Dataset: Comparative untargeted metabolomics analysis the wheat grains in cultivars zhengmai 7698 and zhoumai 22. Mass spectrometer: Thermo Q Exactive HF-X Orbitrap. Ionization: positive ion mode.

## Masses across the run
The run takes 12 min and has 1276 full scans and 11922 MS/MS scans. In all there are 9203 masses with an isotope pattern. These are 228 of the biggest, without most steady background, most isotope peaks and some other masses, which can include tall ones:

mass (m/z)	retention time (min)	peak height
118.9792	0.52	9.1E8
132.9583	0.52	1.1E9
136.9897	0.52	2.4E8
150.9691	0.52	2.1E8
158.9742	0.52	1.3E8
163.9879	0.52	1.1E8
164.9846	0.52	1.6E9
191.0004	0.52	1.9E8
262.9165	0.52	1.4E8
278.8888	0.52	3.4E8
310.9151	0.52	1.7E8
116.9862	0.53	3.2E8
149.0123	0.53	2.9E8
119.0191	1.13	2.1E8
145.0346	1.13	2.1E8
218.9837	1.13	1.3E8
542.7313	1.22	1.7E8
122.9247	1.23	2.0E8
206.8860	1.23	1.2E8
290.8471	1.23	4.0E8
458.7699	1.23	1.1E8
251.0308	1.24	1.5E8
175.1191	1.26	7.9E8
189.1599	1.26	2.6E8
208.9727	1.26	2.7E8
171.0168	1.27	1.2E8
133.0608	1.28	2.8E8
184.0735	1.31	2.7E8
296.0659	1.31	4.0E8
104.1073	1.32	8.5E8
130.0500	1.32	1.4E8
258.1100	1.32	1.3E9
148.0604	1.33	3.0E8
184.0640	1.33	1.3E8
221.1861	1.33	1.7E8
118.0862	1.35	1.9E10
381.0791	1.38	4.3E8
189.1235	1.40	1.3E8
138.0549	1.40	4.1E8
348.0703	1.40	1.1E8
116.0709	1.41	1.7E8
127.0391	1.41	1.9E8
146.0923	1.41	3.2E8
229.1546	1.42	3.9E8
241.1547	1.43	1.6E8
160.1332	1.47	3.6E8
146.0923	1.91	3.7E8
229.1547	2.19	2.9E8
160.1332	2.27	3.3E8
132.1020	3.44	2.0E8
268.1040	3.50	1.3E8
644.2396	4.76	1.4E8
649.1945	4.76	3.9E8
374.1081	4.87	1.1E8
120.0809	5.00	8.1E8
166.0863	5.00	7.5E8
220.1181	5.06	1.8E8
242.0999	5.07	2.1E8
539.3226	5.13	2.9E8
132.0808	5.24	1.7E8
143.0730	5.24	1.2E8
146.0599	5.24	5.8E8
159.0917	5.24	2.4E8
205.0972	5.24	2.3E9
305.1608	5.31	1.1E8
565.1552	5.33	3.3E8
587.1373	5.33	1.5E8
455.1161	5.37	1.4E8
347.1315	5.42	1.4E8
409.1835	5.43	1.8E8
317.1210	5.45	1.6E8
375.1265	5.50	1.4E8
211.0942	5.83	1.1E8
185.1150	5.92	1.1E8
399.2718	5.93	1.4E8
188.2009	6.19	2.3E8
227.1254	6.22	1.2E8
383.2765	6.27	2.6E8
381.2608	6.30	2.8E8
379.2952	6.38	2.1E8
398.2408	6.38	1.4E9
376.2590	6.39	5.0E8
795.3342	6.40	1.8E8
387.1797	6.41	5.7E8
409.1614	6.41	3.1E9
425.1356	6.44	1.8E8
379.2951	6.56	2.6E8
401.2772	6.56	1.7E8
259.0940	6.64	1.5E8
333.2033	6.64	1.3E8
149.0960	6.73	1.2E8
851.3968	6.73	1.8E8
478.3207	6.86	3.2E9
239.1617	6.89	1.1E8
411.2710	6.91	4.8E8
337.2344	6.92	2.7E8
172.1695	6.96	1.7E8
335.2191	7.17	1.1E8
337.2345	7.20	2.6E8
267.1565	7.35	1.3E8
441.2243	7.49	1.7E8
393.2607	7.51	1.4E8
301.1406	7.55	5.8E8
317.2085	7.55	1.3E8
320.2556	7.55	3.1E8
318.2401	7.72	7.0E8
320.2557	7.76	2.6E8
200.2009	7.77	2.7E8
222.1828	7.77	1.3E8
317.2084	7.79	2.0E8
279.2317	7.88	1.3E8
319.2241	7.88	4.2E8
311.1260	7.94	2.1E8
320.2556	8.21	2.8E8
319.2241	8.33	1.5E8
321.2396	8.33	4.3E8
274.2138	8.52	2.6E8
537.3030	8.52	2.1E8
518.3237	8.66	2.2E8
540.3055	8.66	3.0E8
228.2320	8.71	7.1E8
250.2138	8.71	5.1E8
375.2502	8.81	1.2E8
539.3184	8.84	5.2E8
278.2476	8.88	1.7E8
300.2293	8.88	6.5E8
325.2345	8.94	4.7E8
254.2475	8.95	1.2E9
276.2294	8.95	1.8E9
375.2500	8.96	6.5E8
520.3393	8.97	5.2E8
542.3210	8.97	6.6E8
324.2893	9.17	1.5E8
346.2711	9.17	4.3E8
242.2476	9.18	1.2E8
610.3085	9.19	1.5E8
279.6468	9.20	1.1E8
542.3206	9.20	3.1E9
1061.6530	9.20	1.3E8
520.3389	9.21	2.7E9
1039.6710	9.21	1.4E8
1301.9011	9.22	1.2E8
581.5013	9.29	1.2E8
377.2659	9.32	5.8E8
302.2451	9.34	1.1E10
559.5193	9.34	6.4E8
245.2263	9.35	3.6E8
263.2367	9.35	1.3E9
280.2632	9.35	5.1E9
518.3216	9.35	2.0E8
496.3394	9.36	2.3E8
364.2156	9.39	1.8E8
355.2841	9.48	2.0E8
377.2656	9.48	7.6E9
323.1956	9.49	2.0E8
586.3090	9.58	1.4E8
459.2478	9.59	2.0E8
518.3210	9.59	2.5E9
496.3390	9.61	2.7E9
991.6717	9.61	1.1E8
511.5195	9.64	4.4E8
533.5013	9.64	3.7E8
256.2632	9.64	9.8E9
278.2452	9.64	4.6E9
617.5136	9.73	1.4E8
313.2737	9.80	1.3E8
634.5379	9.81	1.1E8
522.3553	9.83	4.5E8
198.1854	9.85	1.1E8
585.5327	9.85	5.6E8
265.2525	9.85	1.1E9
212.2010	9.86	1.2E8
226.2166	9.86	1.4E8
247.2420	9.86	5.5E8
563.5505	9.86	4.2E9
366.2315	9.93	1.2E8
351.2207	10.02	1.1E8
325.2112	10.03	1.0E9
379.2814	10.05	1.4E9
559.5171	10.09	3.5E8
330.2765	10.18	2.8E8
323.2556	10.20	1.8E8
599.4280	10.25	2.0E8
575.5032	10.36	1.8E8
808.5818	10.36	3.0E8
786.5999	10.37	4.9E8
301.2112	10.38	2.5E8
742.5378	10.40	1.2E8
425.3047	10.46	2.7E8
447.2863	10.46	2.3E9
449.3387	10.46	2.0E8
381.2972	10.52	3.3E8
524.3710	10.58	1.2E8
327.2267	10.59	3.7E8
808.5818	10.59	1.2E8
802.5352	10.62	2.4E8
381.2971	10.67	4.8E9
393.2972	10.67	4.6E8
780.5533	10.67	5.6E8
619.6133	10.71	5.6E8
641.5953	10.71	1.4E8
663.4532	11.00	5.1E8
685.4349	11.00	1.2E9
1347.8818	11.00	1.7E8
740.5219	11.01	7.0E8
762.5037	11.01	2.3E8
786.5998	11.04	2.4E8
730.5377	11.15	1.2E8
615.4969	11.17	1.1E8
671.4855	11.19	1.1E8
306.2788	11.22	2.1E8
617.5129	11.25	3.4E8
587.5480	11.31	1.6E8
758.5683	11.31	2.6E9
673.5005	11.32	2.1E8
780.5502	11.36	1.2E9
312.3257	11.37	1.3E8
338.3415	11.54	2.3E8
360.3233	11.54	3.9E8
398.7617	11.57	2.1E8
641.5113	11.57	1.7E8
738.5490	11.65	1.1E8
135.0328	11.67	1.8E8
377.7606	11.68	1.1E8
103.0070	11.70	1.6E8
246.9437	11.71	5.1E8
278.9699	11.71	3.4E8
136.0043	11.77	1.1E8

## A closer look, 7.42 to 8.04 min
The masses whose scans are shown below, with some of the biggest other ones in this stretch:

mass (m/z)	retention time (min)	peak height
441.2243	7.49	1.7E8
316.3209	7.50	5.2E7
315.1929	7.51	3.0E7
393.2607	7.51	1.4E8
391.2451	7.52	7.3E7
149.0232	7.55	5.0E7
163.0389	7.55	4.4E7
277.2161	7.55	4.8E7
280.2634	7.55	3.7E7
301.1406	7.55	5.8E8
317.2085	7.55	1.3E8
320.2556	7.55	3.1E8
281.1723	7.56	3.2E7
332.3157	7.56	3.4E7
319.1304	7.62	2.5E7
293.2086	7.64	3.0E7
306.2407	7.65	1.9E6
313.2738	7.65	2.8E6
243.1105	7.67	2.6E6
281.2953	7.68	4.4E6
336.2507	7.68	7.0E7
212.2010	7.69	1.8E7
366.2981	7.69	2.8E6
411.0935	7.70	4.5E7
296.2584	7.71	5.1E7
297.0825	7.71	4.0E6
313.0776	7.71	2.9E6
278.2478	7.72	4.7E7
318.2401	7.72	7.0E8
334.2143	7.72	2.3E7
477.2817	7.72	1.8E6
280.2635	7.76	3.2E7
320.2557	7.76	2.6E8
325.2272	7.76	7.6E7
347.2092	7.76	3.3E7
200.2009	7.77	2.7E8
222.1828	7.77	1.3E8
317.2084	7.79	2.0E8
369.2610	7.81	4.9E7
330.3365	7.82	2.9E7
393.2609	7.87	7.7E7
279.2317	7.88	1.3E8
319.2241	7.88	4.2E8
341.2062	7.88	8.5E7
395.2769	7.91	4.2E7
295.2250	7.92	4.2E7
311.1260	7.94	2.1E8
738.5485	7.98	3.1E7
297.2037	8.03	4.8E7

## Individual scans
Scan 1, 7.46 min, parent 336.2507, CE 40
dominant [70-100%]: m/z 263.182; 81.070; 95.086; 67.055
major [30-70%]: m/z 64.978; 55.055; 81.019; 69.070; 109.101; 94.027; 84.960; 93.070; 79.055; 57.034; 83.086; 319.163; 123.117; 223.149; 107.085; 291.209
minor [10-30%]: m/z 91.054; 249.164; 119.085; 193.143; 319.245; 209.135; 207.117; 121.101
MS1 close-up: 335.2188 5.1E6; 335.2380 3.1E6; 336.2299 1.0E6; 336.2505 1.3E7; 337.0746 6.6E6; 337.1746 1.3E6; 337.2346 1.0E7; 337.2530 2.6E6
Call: Best ion formula, uncertain: C18H35NNaO3+. This ion alone may not settle the call. Estimated probability 0.88.
Assigned peaks:
123.117 C9H15+
121.101 C9H13+
119.085 C9H11+
109.101 C8H13+
107.085 C8H11+
95.086 C7H11+
94.027 C3H5NNaO+
93.070 C7H9+
91.054 C7H7+
83.086 C6H11+
81.070 C6H9+
79.055 C6H7+
69.070 C5H9+
67.055 C5H7+
57.034 C3H5O+
55.055 C4H7+

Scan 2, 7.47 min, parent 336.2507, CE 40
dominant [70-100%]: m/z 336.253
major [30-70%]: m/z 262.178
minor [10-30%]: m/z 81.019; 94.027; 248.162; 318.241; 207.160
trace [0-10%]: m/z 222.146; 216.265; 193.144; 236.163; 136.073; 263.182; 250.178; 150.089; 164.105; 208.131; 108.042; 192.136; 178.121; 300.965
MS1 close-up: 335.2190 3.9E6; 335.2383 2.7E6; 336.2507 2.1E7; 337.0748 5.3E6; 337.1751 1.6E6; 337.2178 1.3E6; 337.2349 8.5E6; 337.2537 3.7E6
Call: Best ion formula, uncertain: C18H35NNaO3+. This ion alone may not settle the call. Estimated probability 0.77.
Assigned peaks:
336.253 C18H35NNaO3+ (precursor)
318.241 C18H33NNaO2+ loss of H2O
262.178 C14H25NNaO2+ loss of C4H10O
250.178 C13H25NNaO2+ loss of C5H10O
248.162 C13H23NNaO2+ loss of C5H12O
236.163 C12H23NNaO2+ loss of C6H12O
208.131 C10H19NNaO2+ loss of C8H16O
192.136 C10H19NNaO+ loss of C8H16O2
178.121 C9H17NNaO+ loss of C9H18O2
164.105 C8H15NNaO+ loss of C10H20O2
150.089 C7H13NNaO+ loss of C11H22O2
136.073 C6H11NNaO+
108.042 C4H7NNaO+
94.027 C3H5NNaO+

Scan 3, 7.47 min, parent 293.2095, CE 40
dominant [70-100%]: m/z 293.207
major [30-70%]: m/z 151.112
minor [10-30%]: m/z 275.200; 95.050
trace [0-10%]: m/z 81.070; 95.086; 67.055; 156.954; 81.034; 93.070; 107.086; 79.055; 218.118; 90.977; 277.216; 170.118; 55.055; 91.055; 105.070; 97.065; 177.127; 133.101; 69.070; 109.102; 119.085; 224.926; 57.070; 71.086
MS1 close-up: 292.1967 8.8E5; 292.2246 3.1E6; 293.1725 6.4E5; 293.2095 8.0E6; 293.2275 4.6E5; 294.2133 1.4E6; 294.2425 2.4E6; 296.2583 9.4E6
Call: Losses from the precursor: H2O to 275.200. By mass alone: 133.101 C10H13+, 109.102 C8H13+, 107.086 C8H11+, 105.070 C8H9+, 97.065 C6H9O+, 95.086 C7H11+, 95.050 C6H7O+, 93.070 C7H9+, 91.055 C7H7+, 81.070 C6H9+, 81.034 C5H5O+, 79.055 C6H7+, 71.086 C5H11+, 69.070 C5H9+, 67.055 C5H7+, 57.070 C4H9+, 55.055 C4H7+. No formula scored well. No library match.

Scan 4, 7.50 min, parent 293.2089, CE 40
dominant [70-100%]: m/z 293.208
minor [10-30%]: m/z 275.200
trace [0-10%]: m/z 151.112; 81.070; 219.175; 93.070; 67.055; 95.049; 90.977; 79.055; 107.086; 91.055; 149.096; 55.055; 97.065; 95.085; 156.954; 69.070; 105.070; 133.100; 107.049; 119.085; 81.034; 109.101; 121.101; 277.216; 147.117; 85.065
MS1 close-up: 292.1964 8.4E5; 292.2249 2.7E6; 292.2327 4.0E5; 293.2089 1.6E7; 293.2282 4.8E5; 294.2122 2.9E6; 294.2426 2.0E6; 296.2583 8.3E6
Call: Losses from the precursor: H2O to 275.200. By mass alone: 109.101 C8H13+, 105.070 C8H9+, 95.085 C7H11+, 93.070 C7H9+, 91.055 C7H7+, 85.065 C5H9O+, 81.070 C6H9+, 81.034 C5H5O+, 79.055 C6H7+, 69.070 C5H9+, 67.055 C5H7+, 55.055 C4H7+. Commonly read as 91.055 (benzyl or tropylium), though other structures fit. No formula scored well. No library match.

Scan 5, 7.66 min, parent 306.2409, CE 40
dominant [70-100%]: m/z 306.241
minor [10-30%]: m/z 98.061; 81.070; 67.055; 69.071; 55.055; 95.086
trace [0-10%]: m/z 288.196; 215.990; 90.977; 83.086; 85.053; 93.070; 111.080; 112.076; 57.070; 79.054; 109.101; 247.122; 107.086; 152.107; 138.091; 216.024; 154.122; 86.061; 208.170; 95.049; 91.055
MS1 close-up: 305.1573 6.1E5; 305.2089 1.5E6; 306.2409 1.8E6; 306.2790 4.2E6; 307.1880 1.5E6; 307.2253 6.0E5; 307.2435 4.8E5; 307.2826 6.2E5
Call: By mass alone: 152.107 C9H14NO+, 109.101 C8H13+, 107.086 C8H11+, 98.061 C5H8NO+, 95.086 C7H11+, 93.070 C7H9+, 91.055 C7H7+, 86.061 C4H8NO+, 83.086 C6H11+, 81.070 C6H9+, 79.054 C6H7+, 69.071 C5H9+, 67.055 C5H7+, 57.070 C4H9+, 55.055 C4H7+. No formula scored well. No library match. The spectrum may be mixed.

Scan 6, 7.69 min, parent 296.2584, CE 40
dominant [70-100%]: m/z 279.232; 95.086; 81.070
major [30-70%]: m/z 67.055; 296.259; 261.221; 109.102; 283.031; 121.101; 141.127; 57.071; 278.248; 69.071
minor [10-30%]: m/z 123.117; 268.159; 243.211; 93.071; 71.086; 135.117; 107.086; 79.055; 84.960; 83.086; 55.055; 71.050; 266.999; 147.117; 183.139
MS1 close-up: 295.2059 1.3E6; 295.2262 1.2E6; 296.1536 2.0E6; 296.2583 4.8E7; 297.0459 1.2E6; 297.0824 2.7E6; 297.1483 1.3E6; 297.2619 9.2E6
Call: Composition C18H34NO2+; not identified further. Estimated probability 0.99.
Assigned peaks:
296.259 C18H34NO2+ (precursor)
279.232 C18H31O2+ loss of NH3
278.248 C18H32NO+ loss of H2O
261.221 C18H29O+ loss of H2O + NH3
243.211 C18H27+ loss of 2 H2O + NH3
183.139 C11H19O2+ loss of C7H15N
147.117 C11H15+
141.127 C9H17O+ loss of C9H17NO
135.117 C10H15+ loss of C8H19NO2
123.117 C9H15+ loss of C9H19NO2
121.101 C9H13+ loss of C9H21NO2
109.102 C8H13+ loss of C10H21NO2
107.086 C8H11+ loss of C10H23NO2
95.086 C7H11+
93.071 C7H9+
83.086 C6H11+
81.070 C6H9+
79.055 C6H7+
71.086 C5H11+
71.050 C4H7O+
69.071 C5H9+
67.055 C5H7+
57.071 C4H9+
55.055 C4H7+

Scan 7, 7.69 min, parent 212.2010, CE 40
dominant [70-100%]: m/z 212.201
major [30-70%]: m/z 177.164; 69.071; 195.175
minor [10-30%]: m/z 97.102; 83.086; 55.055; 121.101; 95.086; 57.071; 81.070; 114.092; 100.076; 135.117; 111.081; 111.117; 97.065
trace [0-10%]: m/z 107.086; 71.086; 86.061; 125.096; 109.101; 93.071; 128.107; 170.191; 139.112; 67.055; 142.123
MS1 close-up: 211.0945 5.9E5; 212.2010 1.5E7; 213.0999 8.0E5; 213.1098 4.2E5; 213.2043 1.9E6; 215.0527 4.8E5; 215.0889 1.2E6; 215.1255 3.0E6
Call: Composition C13H26NO+; not identified further. Estimated probability 1.00.
Assigned peaks:
212.201 C13H26NO+ (precursor)
195.175 C13H23O+ loss of NH3
177.164 C13H21+ loss of H2O + NH3
170.191 C11H24N+ loss of C2H2O
142.123 C8H16NO+ loss of C5H10
139.112 C9H15O+ loss of C4H11N
135.117 C10H15+
128.107 C7H14NO+ loss of C6H12
125.096 C8H13O+ loss of C5H13N
114.092 C6H12NO+ loss of C7H14
111.117 C8H15+ loss of C5H11NO
111.081 C7H11O+ loss of C6H15N
109.101 C8H13+ loss of C5H13NO
107.086 C8H11+
100.076 C5H10NO+ loss of C8H16
97.102 C7H13+ loss of C6H13NO
97.065 C6H9O+ loss of C7H17N
95.086 C7H11+ loss of C6H15NO
93.071 C7H9+
86.061 C4H8NO+ loss of C9H18
83.086 C6H11+ loss of C7H15NO
81.070 C6H9+ loss of C7H17NO
71.086 C5H11+ loss of C8H15NO
69.071 C5H9+ loss of C8H17NO
67.055 C5H7+ loss of C8H19NO
57.071 C4H9+ loss of C9H17NO
55.055 C4H7+ loss of C9H19NO

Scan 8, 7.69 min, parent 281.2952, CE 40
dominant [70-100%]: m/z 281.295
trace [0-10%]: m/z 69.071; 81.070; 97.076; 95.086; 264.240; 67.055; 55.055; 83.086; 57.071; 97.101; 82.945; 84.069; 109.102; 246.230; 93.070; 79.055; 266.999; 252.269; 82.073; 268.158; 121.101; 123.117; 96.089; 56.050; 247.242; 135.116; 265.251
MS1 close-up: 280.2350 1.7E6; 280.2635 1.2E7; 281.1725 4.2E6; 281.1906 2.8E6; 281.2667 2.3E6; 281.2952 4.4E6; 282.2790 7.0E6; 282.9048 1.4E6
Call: Best ion formula, uncertain: C18H37N2+. This ion alone may not settle the call. Estimated probability 0.88. The spectrum may be mixed.
Assigned peaks:
281.295 C18H37N2+ (precursor)
252.269 C17H34N+ loss of CH3N
135.116 C10H15+
123.117 C9H15+ loss of C9H22N2
121.101 C9H13+
109.102 C8H13+ loss of C10H24N2
97.101 C7H13+ loss of C11H24N2
97.076 C5H9N2+ loss of C13H28
95.086 C7H11+ loss of C11H26N2
93.070 C7H9+
83.086 C6H11+ loss of C12H26N2
81.070 C6H9+
79.055 C6H7+
69.071 C5H9+
67.055 C5H7+
57.071 C4H9+
56.050 C3H6N+
55.055 C4H7+

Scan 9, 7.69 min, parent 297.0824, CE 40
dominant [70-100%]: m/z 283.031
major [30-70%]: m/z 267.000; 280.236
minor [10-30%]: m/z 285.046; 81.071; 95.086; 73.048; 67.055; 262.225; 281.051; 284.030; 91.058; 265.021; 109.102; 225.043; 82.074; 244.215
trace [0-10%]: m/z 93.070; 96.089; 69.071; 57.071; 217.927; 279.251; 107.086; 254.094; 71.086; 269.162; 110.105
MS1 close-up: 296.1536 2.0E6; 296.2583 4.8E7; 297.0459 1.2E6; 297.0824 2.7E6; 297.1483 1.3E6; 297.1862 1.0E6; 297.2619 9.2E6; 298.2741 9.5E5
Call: By mass alone: 95.086 C7H11+, 93.070 C7H9+, 81.071 C6H9+, 71.086 C5H11+, 69.071 C5H9+, 67.055 C5H7+, 57.071 C4H9+. No formula scored well. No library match. The spectrum may be mixed.

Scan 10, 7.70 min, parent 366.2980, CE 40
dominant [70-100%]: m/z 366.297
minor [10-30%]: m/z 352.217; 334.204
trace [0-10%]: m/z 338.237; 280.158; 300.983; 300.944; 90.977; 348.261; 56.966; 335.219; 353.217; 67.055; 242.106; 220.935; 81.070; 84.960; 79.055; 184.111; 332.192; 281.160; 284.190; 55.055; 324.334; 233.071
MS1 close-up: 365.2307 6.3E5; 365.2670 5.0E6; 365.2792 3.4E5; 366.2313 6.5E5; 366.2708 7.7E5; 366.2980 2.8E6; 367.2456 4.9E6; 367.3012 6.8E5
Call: By mass alone: 81.070 C6H9+, 79.055 C6H7+, 67.055 C5H7+, 55.055 C4H7+. No formula scored well. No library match.

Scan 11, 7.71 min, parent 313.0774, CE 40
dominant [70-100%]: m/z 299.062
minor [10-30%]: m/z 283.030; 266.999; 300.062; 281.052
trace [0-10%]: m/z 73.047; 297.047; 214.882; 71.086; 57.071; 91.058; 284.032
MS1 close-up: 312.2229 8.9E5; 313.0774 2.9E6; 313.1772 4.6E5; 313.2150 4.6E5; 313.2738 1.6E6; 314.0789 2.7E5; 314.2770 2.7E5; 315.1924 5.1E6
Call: Losses from the precursor: CH4O to 281.052. By mass alone: 71.086 C5H11+, 57.071 C4H9+. No formula scored well. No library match.

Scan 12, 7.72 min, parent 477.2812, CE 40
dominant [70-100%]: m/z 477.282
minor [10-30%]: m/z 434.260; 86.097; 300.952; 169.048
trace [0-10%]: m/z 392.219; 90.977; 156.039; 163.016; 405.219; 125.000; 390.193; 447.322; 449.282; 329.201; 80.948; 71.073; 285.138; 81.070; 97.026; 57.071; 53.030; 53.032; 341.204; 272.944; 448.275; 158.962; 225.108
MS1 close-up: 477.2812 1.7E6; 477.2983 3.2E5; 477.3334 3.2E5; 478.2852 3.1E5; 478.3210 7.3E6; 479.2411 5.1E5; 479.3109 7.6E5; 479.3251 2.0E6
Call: By mass alone: 86.097 C5H12N+, 81.070 C6H9+, 57.071 C4H9+. Commonly read as 86.097 (leucine or isoleucine immonium), though other structures fit. No formula scored well. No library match.

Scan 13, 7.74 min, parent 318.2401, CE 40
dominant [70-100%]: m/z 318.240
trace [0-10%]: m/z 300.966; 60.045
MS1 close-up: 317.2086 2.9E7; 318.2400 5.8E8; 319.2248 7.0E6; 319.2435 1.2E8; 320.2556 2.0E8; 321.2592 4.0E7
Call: Comes out with scan 6, and the two masses fit one molecule, C18H33NO2, as [M+H]+ there and [M+Na]+ here. The ion is then C18H33NNaO2+.

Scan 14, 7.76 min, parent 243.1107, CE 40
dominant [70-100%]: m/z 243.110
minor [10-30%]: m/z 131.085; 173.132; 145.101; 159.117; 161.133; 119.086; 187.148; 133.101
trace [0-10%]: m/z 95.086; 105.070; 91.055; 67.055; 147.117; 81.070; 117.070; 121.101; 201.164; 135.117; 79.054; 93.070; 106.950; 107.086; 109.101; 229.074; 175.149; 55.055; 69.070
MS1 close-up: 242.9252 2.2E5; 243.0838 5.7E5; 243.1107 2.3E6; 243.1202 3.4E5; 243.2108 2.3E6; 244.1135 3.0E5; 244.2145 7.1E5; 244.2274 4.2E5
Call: Tentatively O=c1cccc2n1CC1CC2CN(CO)C1 (C12H16N2O2, [M+Na]+). This ion alone may not settle the call. Estimated probability 0.58. The spectrum may be mixed.
Assigned peaks:
243.110 C12H16N2NaO2+ (precursor)
159.117 C12H15+ loss of HN2NaO2
147.117 C11H15+ loss of CHN2NaO2
145.101 C11H13+ loss of CH3N2NaO2
135.117 C10H15+ loss of C2HN2NaO2
133.101 C10H13+ loss of C2H3N2NaO2
131.085 C10H11+ loss of C2H5N2NaO2
121.101 C9H13+ loss of C3H3N2NaO2
119.086 C9H11+ loss of C3H5N2NaO2
117.070 C9H9+ loss of C3H7N2NaO2
109.101 C8H13+ loss of C4H3N2NaO2
107.086 C8H11+ loss of C4H5N2NaO2
105.070 C8H9+ loss of C4H7N2NaO2
95.086 C7H11+ loss of C5H5N2NaO2
93.070 C7H9+ loss of C5H7N2NaO2
91.055 C7H7+ loss of C5H9N2NaO2
81.070 C6H9+ loss of C6H7N2NaO2
79.054 C6H7+ loss of C6H9N2NaO2
69.070 C5H9+ loss of C7H7N2NaO2
67.055 C5H7+ loss of C7H9N2NaO2
55.055 C4H7+ loss of C8H9N2NaO2

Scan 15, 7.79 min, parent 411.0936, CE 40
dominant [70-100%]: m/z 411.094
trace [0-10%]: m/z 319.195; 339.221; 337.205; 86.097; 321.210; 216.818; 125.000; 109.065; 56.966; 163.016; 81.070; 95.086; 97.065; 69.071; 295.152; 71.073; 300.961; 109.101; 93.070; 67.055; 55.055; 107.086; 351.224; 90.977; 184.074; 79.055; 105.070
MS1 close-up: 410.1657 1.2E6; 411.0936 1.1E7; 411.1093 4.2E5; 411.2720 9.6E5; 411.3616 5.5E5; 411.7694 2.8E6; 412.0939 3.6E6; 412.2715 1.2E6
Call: By mass alone: 109.101 C8H13+, 109.065 C7H9O+, 107.086 C8H11+, 105.070 C8H9+, 97.065 C6H9O+, 95.086 C7H11+, 93.070 C7H9+, 86.097 C5H12N+, 81.070 C6H9+, 79.055 C6H7+, 69.071 C5H9+, 67.055 C5H7+, 55.055 C4H7+. No formula scored well. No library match.

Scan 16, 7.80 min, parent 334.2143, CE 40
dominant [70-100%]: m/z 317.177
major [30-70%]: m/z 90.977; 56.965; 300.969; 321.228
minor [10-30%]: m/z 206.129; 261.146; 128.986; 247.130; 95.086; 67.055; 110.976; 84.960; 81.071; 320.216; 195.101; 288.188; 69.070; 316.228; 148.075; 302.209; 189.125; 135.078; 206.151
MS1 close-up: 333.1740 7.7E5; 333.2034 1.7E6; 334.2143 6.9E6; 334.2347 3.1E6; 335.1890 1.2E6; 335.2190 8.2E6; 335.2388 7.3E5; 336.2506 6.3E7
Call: Elutes with scan 6, and together they fit one molecule, C18H33NO2, as [M+H]+ there and [M+K]+ here. Without that clue: By mass alone: 95.086 C7H11+, 81.071 C6H9+, 69.070 C5H9+, 67.055 C5H7+. No formula scored well. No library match.

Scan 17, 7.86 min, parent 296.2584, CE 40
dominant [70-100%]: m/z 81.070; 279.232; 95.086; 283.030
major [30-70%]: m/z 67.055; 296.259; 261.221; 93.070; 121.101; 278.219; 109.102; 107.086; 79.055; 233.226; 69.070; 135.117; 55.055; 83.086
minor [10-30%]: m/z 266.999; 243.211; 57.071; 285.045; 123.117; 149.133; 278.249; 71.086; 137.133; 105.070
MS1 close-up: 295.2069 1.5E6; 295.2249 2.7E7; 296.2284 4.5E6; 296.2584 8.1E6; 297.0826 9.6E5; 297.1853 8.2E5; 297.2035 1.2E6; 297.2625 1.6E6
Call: Composition C18H34NO2+; not identified further. Estimated probability 0.99.
Assigned peaks:
296.259 C18H34NO2+ (precursor)
279.232 C18H31O2+ loss of NH3
278.249 C18H32NO+ loss of H2O
261.221 C18H29O+ loss of H2O + NH3
243.211 C18H27+ loss of 2 H2O + NH3
233.226 C17H29+ loss of CH5NO2
149.133 C11H17+ loss of C7H17NO2
137.133 C10H17+ loss of C8H17NO2
135.117 C10H15+ loss of C8H19NO2
123.117 C9H15+ loss of C9H19NO2
121.101 C9H13+ loss of C9H21NO2
109.102 C8H13+ loss of C10H21NO2
107.086 C8H11+ loss of C10H23NO2
105.070 C8H9+
95.086 C7H11+
93.070 C7H9+
83.086 C6H11+
81.070 C6H9+
79.055 C6H7+
71.086 C5H11+
69.070 C5H9+
67.055 C5H7+
57.071 C4H9+
55.055 C4H7+

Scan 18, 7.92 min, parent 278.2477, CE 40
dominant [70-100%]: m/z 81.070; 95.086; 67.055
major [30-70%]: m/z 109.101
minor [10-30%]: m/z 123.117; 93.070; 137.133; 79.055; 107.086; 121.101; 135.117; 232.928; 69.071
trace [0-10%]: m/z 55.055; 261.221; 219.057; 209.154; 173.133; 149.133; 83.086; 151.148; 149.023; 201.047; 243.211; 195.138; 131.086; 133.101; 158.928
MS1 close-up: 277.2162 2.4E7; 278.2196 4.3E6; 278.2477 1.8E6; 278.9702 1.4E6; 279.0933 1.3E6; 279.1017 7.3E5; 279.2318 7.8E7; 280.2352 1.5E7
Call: This mass peaks at the same time as that of scan 6, and the two masses fit one molecule, C18H33NO2, as [M+H]+ there and [M+H-H2O]+ here. That would make the ion C18H32NO+.
Assigned peaks:
261.221 C18H29O+ loss of NH3
243.211 C18H27+ loss of H2O + NH3
151.148 C11H19+ loss of C7H13NO
149.133 C11H17+ loss of C7H15NO
137.133 C10H17+ loss of C8H15NO
135.117 C10H15+ loss of C8H17NO
133.101 C10H13+ loss of C8H19NO
131.086 C10H11+
123.117 C9H15+ loss of C9H17NO
121.101 C9H13+ loss of C9H19NO
109.101 C8H13+ loss of C10H19NO
107.086 C8H11+ loss of C10H21NO
95.086 C7H11+ loss of C11H21NO
93.070 C7H9+ loss of C11H23NO
83.086 C6H11+ loss of C12H21NO
81.070 C6H9+ loss of C12H23NO
79.055 C6H7+ loss of C12H25NO
69.071 C5H9+
67.055 C5H7+
55.055 C4H7+

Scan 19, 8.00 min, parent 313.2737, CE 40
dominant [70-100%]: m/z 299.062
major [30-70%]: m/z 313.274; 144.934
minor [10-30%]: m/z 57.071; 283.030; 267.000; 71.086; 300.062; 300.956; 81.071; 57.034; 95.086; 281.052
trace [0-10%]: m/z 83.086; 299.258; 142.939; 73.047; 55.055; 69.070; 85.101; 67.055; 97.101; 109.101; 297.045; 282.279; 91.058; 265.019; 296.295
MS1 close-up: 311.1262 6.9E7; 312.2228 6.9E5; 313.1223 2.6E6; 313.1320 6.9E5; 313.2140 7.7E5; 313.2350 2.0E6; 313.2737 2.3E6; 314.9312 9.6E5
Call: By mass alone: 109.101 C8H13+, 97.101 C7H13+, 95.086 C7H11+, 85.101 C6H13+, 83.086 C6H11+, 81.071 C6H9+, 71.086 C5H11+, 69.070 C5H9+, 67.055 C5H7+, 57.071 C4H9+, 57.034 C3H5O+, 55.055 C4H7+. No formula scored well. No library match. The spectrum may be mixed.

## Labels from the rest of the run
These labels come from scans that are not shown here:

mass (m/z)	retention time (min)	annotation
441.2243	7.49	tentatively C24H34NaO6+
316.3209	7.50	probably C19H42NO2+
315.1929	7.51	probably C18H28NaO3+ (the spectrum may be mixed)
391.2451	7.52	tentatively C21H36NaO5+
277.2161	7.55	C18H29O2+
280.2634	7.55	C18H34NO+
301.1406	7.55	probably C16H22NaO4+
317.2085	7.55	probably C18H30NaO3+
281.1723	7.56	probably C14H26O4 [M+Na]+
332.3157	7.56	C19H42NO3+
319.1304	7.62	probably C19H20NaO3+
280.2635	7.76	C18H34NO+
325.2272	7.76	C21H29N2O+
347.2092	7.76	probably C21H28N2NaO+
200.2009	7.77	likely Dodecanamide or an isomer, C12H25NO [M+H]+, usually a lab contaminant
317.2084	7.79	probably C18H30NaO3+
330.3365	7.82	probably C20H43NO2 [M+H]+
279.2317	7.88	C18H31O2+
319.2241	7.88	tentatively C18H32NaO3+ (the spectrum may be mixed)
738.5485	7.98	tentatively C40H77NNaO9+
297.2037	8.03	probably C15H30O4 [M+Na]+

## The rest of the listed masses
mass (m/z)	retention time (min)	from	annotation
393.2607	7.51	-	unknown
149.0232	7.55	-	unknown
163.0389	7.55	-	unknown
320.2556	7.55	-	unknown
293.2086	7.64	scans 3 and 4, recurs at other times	unknown (perhaps background, or a peak's tail)
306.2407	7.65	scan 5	unknown
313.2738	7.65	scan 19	unknown
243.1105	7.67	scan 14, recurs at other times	tentatively O=c1cccc2n1CC1CC2CN(CO)C1, C12H16N2O2 [M+Na]+ (the spectrum may be mixed) (perhaps background, or a peak's tail)
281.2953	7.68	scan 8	tentatively C18H37N2+ (the spectrum may be mixed)
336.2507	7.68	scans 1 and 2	tentatively C18H35NNaO3+
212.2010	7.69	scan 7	C13H26NO+
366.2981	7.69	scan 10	unknown
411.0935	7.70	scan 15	unknown
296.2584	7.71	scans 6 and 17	C18H34NO2+, which with 318.2401, 334.2143 and 278.2478 fits [M+H]+ of C18H33NO2
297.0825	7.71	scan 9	unknown
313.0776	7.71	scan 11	unknown
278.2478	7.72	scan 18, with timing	probably [M+H-H2O]+ of the molecule that gives 296.2584 (C18H33NO2)
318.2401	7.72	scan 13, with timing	probably [M+Na]+ of the molecule that gives 296.2584 (C18H33NO2)
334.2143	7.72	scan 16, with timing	probably [M+K]+ of the molecule that gives 296.2584 (C18H33NO2)
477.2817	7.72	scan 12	unknown
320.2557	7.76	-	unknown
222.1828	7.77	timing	probably [M+Na]+ of the molecule that gives 200.2009 (likely Dodecanamide or an isomer), usually a lab contaminant
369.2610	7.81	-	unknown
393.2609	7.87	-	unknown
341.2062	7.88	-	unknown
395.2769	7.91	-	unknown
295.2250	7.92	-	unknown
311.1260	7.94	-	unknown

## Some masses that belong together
- At 7.71 min, 4 masses probably come from one molecule, C18H33NO2: 296.2584 [M+H]+, 318.2401 [M+Na]+, 334.2143 [M+K]+ and 278.2478 [M+H-H2O]+.
- At 7.77 min, 2 masses probably come from one molecule, likely Dodecanamide or an isomer (C12H25NO), usually a lab contaminant: 200.2009 [M+H]+ and 222.1828 [M+Na]+.